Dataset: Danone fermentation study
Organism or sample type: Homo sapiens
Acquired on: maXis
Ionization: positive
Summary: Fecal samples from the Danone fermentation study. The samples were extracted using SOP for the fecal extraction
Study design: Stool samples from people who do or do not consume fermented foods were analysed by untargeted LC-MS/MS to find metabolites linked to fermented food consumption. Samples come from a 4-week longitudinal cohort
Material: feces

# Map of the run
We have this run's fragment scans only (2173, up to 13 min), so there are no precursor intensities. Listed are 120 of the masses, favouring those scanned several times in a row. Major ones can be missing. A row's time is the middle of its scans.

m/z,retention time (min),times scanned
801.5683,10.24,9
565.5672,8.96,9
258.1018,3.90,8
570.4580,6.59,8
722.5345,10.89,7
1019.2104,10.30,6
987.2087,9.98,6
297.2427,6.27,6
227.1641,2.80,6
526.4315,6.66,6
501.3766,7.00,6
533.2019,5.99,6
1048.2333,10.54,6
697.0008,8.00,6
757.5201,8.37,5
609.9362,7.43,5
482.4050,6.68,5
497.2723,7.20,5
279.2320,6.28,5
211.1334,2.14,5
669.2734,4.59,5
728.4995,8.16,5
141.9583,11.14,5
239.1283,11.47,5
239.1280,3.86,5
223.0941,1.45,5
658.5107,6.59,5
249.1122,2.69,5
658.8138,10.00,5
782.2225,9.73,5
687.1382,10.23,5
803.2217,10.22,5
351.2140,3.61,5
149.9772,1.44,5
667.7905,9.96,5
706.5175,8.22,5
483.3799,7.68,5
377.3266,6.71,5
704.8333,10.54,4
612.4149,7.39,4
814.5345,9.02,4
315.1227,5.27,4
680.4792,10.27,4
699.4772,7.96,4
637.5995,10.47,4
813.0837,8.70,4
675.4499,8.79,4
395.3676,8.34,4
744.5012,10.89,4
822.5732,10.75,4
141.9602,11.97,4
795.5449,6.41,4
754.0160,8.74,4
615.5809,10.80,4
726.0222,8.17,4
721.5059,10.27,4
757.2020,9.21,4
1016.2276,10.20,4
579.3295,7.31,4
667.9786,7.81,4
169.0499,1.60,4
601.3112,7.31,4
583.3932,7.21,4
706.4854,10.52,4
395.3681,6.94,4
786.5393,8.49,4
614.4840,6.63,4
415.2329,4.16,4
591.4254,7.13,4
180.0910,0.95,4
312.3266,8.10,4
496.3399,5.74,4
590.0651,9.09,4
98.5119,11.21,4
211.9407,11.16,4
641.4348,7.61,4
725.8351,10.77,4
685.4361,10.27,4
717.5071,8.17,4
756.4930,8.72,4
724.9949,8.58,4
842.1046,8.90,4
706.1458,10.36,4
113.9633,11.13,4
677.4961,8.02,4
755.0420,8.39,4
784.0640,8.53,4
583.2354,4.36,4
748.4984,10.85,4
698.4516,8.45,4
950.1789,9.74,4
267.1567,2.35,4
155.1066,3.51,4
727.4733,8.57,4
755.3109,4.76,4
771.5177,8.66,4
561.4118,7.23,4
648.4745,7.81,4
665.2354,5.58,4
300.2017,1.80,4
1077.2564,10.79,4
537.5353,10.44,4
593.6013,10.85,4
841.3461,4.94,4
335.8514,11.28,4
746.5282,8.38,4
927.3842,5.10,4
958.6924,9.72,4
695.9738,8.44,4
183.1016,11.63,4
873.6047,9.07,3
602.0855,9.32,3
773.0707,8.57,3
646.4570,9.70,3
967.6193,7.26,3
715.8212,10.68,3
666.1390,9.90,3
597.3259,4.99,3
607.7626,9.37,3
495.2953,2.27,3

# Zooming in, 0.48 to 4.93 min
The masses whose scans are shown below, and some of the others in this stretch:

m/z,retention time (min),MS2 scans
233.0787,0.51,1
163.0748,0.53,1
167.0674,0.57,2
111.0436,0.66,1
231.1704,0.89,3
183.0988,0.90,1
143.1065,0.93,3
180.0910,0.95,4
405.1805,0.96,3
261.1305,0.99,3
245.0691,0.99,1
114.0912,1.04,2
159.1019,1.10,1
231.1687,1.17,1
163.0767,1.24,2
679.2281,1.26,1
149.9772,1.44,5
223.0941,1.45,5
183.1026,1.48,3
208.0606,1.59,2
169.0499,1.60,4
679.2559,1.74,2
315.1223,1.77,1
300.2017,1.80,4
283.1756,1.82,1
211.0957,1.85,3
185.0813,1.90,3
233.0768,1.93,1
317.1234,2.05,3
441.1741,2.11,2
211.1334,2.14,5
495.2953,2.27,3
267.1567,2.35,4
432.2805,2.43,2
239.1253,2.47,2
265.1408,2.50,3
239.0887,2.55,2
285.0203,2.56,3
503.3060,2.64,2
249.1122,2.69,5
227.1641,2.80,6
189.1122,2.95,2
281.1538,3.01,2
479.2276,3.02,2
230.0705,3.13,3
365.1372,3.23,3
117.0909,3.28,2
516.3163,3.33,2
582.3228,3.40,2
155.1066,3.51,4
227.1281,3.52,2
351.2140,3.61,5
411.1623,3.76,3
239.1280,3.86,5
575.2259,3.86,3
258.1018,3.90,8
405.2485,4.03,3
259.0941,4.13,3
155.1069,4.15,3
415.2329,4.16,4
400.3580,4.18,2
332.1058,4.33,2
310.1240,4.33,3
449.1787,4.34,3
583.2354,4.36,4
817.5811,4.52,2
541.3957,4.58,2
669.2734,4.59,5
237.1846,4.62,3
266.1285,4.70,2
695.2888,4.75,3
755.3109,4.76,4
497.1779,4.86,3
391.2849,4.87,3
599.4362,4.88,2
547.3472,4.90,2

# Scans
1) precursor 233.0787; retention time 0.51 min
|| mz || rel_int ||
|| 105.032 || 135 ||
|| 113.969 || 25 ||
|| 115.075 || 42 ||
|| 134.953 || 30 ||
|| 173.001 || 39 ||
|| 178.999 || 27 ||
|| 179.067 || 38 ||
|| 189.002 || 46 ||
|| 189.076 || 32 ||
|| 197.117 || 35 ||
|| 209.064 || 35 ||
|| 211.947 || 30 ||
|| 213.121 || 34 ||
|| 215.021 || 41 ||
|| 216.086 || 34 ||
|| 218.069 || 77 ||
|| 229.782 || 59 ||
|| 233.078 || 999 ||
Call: Best ion formula, uncertain: C11H14NaO4+. A better scan would help confirm this.

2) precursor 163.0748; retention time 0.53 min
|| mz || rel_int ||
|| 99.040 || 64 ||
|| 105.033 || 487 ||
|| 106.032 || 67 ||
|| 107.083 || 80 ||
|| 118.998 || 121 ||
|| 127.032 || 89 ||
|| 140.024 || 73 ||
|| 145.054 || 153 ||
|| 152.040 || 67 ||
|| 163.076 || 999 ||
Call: Ion formula C10H11O2+; adduct and structure open. A better scan would help confirm this.

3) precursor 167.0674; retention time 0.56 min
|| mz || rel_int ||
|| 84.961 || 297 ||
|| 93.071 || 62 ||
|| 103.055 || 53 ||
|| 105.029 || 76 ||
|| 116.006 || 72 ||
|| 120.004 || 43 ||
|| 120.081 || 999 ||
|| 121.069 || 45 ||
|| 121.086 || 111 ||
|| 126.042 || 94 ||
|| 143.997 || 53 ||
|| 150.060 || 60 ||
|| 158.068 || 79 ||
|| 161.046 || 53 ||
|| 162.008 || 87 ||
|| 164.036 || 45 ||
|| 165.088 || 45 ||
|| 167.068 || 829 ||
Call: Likely inorganic or metal-containing ion. A better scan would help confirm this. (p = 0.70)

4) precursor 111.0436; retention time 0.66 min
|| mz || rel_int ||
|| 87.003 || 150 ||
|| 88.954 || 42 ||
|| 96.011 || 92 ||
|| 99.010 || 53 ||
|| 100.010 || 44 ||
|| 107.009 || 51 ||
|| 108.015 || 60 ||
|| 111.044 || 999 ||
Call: Best ion formula, uncertain: C6H7O2+. A better scan would help confirm this.

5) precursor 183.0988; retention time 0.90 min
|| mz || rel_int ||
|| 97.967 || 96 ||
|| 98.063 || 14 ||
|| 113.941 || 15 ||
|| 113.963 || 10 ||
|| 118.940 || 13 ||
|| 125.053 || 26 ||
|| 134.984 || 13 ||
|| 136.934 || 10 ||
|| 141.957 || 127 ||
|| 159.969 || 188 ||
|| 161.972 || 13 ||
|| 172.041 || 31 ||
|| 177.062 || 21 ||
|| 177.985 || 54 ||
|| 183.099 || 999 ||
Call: Likely inorganic or metal-containing ion. (p = 0.80)

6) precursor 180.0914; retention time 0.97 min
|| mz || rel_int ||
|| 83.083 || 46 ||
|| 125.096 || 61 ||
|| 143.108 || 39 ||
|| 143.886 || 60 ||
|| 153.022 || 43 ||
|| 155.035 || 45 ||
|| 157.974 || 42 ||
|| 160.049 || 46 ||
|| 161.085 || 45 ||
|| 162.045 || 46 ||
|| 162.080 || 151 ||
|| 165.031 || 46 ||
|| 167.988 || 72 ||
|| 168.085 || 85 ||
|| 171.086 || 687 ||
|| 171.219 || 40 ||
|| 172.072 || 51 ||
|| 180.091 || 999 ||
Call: Precursor loses H2O to 162.080. Formula: undetermined. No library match.

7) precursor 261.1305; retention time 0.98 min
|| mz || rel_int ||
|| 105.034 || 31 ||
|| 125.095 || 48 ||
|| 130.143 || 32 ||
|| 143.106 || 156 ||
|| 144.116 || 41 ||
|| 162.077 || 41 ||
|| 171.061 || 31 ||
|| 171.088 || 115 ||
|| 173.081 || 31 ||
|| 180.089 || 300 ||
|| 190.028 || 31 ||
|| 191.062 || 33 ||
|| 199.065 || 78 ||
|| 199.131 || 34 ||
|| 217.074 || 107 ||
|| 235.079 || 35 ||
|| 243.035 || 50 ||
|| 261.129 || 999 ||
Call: Best ion formula, uncertain: C10H22NaO6+. This ion alone may not settle the call.

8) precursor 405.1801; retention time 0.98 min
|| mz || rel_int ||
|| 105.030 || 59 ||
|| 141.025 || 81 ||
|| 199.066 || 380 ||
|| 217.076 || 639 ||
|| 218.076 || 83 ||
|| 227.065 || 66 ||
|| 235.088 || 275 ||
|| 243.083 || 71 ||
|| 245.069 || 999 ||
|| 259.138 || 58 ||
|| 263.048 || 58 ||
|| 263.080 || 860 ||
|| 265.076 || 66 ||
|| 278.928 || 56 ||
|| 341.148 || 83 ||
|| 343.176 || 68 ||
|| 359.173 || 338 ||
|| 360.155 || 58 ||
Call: Best ion formula, uncertain: C22H26N2NaO4+. A better scan would help confirm this. (p = 0.68).
Fragment ions: m/z 360.155 C21H23NNaO3+; m/z 359.173 C21H24N2NaO2+; m/z 245.069 C14H10N2NaO+; m/z 217.076 C15H9N2+; m/z 105.030 C2H5N2O3+

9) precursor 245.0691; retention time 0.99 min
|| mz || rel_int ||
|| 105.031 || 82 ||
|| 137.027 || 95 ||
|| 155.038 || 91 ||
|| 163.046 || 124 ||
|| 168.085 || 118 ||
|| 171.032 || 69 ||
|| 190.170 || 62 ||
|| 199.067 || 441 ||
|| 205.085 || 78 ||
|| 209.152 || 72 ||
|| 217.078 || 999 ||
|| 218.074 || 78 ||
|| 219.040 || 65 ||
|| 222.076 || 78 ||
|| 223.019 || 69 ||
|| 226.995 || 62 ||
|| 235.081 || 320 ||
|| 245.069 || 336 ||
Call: Likely metal adduct ion. A better scan would help confirm this. (p = 0.83)

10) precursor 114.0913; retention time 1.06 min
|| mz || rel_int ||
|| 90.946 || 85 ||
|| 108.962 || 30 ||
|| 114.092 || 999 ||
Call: Ion formula C6H12NO+; adduct and structure open. A better scan would help confirm this.

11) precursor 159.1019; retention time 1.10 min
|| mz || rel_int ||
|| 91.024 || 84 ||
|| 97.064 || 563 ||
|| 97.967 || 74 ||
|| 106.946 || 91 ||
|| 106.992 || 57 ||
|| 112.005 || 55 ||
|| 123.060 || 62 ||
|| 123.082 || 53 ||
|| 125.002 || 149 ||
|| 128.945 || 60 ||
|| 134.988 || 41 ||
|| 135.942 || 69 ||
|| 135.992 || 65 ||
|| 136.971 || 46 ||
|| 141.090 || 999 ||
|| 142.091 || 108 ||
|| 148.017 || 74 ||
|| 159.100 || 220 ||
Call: C8H15O3+; most likely C8H14O3 as [M+H]+. No structure assigned. A better scan would help confirm this. (p = 0.88).
Fragment ions: m/z 159.100 C8H15O3+ (precursor); m/z 141.090 C8H13O2+; m/z 97.064 C6H9O+

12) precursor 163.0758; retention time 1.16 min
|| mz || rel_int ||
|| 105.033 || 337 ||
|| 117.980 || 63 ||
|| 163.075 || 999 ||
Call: Best ion formula, uncertain: C10H11O2+. A better scan would help confirm this. (p = 0.87).
Fragment ions: m/z 163.075 C10H11O2+ (precursor); m/z 105.033 C7H5O+

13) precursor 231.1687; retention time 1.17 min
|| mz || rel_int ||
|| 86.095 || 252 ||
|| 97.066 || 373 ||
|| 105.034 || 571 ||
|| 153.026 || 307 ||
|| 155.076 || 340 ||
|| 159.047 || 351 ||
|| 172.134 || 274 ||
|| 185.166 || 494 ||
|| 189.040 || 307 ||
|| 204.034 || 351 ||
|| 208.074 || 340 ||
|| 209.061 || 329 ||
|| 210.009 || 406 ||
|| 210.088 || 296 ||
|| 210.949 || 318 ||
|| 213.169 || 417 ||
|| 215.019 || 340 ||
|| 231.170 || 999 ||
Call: Best ion formula, uncertain: C11H23N2O3+. A better scan would help confirm this. Some main peaks are unassigned, so the spectrum may be mixed.

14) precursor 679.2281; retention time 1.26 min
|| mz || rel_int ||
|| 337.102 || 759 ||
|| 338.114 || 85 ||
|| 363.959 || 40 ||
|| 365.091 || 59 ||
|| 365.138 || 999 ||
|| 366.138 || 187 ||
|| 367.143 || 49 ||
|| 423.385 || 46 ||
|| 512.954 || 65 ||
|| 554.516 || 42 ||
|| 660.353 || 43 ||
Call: Candidate ion formulas, none certain: C38H35N2O10+, score 0.09. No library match.

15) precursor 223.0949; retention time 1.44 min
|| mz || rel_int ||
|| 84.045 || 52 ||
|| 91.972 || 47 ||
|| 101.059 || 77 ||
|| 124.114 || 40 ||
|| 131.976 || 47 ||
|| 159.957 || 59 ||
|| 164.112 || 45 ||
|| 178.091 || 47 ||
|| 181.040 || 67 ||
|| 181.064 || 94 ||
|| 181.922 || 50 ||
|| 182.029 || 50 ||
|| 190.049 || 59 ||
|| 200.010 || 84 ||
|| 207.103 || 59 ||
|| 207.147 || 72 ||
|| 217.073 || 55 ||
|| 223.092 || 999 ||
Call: Best ion formula, uncertain: C10H16NaO4+. A better scan would help confirm this.

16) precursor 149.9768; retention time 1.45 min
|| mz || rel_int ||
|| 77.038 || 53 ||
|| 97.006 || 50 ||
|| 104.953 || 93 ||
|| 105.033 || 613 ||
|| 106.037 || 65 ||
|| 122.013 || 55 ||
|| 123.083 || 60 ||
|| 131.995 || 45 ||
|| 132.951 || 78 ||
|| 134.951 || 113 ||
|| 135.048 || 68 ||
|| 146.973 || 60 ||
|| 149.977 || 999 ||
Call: Precursor loses NH3 to 132.951. Formula: undetermined. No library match.

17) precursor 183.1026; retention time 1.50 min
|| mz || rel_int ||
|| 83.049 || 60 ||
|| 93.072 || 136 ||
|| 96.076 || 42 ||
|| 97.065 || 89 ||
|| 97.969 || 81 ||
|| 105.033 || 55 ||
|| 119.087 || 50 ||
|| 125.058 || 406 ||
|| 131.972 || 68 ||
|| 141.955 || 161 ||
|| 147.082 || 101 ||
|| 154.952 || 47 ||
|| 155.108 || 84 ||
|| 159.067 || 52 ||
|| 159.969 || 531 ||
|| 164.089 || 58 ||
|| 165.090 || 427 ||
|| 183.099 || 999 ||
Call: Precursor loses CO to 155.108, 2 H2O to 147.082. By mass alone: 97.065 C6H9O+, 83.049 C5H7O+. Formula: undetermined. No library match.

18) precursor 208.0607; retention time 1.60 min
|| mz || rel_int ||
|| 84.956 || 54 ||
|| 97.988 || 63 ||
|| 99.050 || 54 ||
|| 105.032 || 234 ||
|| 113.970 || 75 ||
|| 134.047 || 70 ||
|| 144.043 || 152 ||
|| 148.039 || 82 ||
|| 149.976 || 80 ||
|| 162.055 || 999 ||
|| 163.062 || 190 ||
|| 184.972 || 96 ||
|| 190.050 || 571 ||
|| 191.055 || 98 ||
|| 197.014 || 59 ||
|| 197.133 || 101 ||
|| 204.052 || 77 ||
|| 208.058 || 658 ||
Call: Precursor loses H2O to 190.050, CH2O2 to 162.055. Candidate ion formulas, none certain: C10H10NO4+, score 0.94. The first would be C10H9NO4 as [M+H]+. Under C10H10NO4+: assigned product ions: 190.050 C10H8NO3+, 162.055 C9H8NO2+, 148.039 C8H6NO2+. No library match.

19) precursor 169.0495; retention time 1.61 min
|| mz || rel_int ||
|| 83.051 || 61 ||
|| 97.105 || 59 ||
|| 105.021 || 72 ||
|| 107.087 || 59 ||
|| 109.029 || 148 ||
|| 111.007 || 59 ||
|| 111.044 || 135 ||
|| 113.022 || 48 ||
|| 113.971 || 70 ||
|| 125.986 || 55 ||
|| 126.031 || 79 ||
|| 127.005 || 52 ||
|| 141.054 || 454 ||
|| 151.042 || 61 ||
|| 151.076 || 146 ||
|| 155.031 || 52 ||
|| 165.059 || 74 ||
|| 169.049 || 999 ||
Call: C8H9O4+; most likely C8H8O4 as [M+H]+. No structure assigned.

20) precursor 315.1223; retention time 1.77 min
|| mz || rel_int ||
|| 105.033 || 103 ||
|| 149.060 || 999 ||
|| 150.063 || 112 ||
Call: Tentatively Diethylene glycol dibenzoate, O=C(OCCOCCOC(=O)c1ccccc1)c1ccccc1 (C18H18O5, [M+H]+). (p = 0.62).
Fragment ions: m/z 149.060 C9H9O2+; m/z 105.033 C7H5O+
Chance of each structure for C18H18O5 [M+H]+: 0.62 Diethylene glycol dibenzoate, O=C(OCCOCCOC(=O)c1ccccc1)c1ccccc1; 0.38 not listed

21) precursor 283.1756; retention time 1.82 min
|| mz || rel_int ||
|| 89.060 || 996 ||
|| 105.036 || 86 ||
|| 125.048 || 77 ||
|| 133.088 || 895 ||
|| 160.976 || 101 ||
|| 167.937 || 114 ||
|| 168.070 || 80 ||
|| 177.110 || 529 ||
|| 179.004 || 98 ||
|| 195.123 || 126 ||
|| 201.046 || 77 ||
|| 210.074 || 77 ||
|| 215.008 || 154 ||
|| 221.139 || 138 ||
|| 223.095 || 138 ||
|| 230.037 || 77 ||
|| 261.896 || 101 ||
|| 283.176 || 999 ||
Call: Tentatively Hexaethylene glycol, OCCOCCOCCOCCOCCOCCO (C12H26O7, [M+H]+).

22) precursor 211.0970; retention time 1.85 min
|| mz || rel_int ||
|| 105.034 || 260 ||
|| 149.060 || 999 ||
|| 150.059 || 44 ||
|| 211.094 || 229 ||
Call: [M+H]+ of C11H14O4, probably 2-(2-Hydroxyethoxy)ethyl benzoate, O=C(OCCOCCO)c1ccccc1. (p = 0.77). Class: Benzene and substituted derivatives. A better scan would help confirm this.
Fragment ions: m/z 211.094 C11H15O4+ (precursor); m/z 149.060 C9H9O2+; m/z 105.034 C7H5O+ benzoyl
Chance of each structure for C11H14O4 [M+H]+: 0.77 2-(2-Hydroxyethoxy)ethyl benzoate, O=C(OCCOCCO)c1ccccc1; 0.23 not listed

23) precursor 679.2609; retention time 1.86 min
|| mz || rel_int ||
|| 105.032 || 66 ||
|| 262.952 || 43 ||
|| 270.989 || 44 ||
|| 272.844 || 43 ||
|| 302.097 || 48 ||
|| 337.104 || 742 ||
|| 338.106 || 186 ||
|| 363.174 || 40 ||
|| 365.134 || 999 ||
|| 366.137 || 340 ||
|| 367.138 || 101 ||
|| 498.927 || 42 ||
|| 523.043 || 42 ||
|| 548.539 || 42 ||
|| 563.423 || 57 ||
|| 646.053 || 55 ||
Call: Candidate ion formulas, none certain: C31H44NaO15+, score 0.08. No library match.

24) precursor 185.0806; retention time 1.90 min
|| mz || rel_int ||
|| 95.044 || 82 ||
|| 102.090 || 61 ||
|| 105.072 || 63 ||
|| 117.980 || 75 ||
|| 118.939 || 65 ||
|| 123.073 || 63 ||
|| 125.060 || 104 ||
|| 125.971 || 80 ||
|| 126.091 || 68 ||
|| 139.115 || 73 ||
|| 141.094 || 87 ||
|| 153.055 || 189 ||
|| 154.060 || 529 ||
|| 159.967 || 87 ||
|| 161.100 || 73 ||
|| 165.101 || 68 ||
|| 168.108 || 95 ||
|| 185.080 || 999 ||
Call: Best ion formula, uncertain: C9H13O4+.

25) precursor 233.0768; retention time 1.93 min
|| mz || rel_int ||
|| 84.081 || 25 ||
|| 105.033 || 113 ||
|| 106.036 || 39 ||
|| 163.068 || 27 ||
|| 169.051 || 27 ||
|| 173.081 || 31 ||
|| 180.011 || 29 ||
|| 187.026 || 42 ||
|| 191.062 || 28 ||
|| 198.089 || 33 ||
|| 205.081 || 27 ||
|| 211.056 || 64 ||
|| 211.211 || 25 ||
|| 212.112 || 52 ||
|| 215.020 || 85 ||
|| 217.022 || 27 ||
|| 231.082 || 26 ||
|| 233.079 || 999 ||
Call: Precursor loses CO to 205.081. Formula: undetermined. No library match.

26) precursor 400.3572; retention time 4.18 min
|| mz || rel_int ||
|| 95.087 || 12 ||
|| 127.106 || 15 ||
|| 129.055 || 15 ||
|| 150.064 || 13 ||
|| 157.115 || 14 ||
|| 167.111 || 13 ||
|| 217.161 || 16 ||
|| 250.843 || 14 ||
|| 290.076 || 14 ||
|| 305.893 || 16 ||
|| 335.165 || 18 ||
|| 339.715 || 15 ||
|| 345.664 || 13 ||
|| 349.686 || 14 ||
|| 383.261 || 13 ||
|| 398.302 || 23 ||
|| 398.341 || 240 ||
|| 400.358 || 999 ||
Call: Best ion formula, uncertain: C27H46NO+.

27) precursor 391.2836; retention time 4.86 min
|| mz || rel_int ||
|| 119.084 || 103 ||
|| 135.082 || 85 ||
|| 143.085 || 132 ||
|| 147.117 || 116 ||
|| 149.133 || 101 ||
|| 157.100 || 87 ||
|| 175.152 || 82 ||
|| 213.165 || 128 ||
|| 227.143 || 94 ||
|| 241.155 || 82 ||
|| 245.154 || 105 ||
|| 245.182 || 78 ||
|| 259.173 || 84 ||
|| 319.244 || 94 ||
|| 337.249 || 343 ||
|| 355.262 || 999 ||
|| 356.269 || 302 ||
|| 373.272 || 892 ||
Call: Tentatively 3a,7k-chenodeoxy-cholic-acid, CC(CCC(=O)O)C1CCC2C3C(=O)CC4CC(O)CCC4(C)C3CCC12C or a related isomer (C24H38O4, [M+H]+). (p = 0.64). Class: Steroids and steroid derivatives.
Fragment ions: m/z 373.272 C24H37O3+; m/z 356.269 C24H36O2+•; m/z 355.262 C24H35O2+; m/z 245.154 C16H21O2+; m/z 213.165 C16H21+; m/z 149.133 C11H17+; m/z 147.117 C11H15+; m/z 143.085 C11H11+; m/z 119.084 C9H11+
Chance of each structure: 0.24 3a,7k-chenodeoxy-cholic-acid, CC(CCC(=O)O)C1CCC2C3C(=O)CC4CC(O)CCC4(C)C3CCC12C as [M+H]+; 0.09 3beta-Hydroxy-11-oxo-5beta-cholan-24-oic Acid, CC(CCC(=O)O)C1CCC2C3CCC4CC(O)CCC4(C)C3C(=O)CC12C as [M+H]+; 0.08 CC(CCC(=O)O)C1CCC2C3CC(=O)C4CC(O)CCC4(C)C3CCC12C as [M+H]+; 0.05 6a,12a-Dihydroxylithocholic acid, CC(CCC(=O)O)C1CCC2C3CC(O)C4CC(O)CCC4(C)C3CC(O)C12C as [M+H-H2O]+; 0.03 CC(CCC(=O)O)C1CCC2C3CCC4CCCCC4(C)C3C(=O)C(O)C12C as [M+H]+; 0.51 not listed

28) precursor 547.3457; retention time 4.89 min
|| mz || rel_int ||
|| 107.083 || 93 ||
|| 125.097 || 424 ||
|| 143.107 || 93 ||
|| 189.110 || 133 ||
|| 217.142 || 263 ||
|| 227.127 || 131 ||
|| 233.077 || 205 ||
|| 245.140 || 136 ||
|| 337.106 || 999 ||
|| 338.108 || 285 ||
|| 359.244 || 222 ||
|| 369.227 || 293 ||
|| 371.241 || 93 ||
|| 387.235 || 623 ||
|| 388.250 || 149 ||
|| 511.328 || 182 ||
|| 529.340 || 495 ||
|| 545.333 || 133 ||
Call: Best ion formula, uncertain: C28H51O10+. A better scan would help confirm this.

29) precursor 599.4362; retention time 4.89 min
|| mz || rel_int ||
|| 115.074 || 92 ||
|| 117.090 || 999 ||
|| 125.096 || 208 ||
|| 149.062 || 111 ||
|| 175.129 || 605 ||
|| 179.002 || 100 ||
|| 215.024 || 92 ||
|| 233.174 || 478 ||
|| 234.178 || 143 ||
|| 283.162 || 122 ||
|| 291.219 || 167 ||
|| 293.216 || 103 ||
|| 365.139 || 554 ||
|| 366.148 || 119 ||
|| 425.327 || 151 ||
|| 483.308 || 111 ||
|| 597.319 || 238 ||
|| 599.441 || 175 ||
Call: Ion formula C30H63O11+; adduct and structure open.

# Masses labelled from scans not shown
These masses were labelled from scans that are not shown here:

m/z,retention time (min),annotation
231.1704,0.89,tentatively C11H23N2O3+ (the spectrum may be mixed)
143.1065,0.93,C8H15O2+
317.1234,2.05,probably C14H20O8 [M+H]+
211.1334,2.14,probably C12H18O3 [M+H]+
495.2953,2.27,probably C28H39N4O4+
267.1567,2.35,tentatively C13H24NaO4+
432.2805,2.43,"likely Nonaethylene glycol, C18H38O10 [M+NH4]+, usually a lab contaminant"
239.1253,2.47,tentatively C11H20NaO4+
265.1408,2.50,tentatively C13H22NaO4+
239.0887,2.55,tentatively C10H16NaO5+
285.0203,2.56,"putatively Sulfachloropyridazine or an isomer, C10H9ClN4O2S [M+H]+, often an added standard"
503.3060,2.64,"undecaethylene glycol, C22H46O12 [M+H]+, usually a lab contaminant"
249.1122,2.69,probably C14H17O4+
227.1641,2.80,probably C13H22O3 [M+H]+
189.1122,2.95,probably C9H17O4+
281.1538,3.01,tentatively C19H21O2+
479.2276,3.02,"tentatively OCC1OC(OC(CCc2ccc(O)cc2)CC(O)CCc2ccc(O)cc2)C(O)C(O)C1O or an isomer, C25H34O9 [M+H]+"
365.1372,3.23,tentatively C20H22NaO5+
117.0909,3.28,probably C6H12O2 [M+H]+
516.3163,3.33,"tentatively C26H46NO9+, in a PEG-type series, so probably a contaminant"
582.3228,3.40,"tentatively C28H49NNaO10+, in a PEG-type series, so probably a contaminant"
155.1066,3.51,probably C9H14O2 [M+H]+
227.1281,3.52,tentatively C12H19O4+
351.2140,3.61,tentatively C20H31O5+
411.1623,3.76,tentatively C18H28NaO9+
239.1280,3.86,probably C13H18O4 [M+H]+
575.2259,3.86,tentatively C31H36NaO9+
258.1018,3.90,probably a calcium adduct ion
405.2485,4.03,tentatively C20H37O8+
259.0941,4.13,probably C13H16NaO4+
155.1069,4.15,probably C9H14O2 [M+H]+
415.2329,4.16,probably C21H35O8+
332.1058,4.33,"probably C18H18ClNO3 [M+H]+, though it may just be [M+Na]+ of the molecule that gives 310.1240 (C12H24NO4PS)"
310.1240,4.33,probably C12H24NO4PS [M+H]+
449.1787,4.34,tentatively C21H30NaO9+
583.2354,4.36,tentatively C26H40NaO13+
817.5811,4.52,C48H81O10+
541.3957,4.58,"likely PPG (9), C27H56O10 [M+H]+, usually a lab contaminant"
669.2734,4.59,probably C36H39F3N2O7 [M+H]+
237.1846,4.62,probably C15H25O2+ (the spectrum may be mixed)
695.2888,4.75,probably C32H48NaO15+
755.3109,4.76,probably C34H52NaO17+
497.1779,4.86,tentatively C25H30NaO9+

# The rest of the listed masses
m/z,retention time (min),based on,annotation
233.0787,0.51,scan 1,tentatively C11H14NaO4+
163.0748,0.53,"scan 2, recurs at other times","probably C10H11O2+ (perhaps background, or a peak's tail)"
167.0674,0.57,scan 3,probably an inorganic or metal-containing ion
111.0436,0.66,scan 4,tentatively C6H7O2+
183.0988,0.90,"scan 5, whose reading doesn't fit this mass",no label
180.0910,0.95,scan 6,no label
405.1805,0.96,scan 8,tentatively C22H26N2NaO4+
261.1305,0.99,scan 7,tentatively C10H22NaO6+
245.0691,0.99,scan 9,probably a metal adduct ion
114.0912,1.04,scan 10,probably C6H12NO+
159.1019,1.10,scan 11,probably C8H14O3 [M+H]+
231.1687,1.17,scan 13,tentatively C11H23N2O3+ (the spectrum may be mixed)
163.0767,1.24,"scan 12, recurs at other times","tentatively C10H11O2+ (perhaps background, or a peak's tail)"
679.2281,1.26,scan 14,no label
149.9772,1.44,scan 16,no label
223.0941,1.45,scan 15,tentatively C10H16NaO4+
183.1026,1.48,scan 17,no label
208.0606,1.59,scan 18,no label
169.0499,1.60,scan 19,probably C8H8O4 [M+H]+
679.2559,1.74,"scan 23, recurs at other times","no label (perhaps background, or a peak's tail)"
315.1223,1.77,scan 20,"tentatively Diethylene glycol dibenzoate, C18H18O5 [M+H]+, usually a lab contaminant"
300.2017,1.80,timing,"probably [M+NH4]+ of the molecule that gives 283.1756 (tentatively Hexaethylene glycol), usually a lab contaminant"
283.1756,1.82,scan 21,"tentatively Hexaethylene glycol, C12H26O7 [M+H]+, usually a lab contaminant"
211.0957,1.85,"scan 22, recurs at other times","likely 2-(2-Hydroxyethoxy)ethyl benzoate, C11H14O4 [M+H]+, usually a lab contaminant (perhaps background, or a peak's tail)"
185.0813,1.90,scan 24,tentatively C9H13O4+
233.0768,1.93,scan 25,no label
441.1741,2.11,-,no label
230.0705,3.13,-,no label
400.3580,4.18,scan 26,tentatively C27H46NO+
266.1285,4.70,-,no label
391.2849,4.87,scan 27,"tentatively 3a,7k-chenodeoxy-cholic-acid or an isomer, C24H38O4 [M+H]+"
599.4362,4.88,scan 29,probably C30H63O11+
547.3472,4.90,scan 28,tentatively C28H51O10+

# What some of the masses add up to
- At 1.82 min, 2 masses probably come from one molecule, tentatively Hexaethylene glycol (C12H26O7), usually a lab contaminant: 283.1756 [M+H]+ and 300.2017 [M+NH4]+.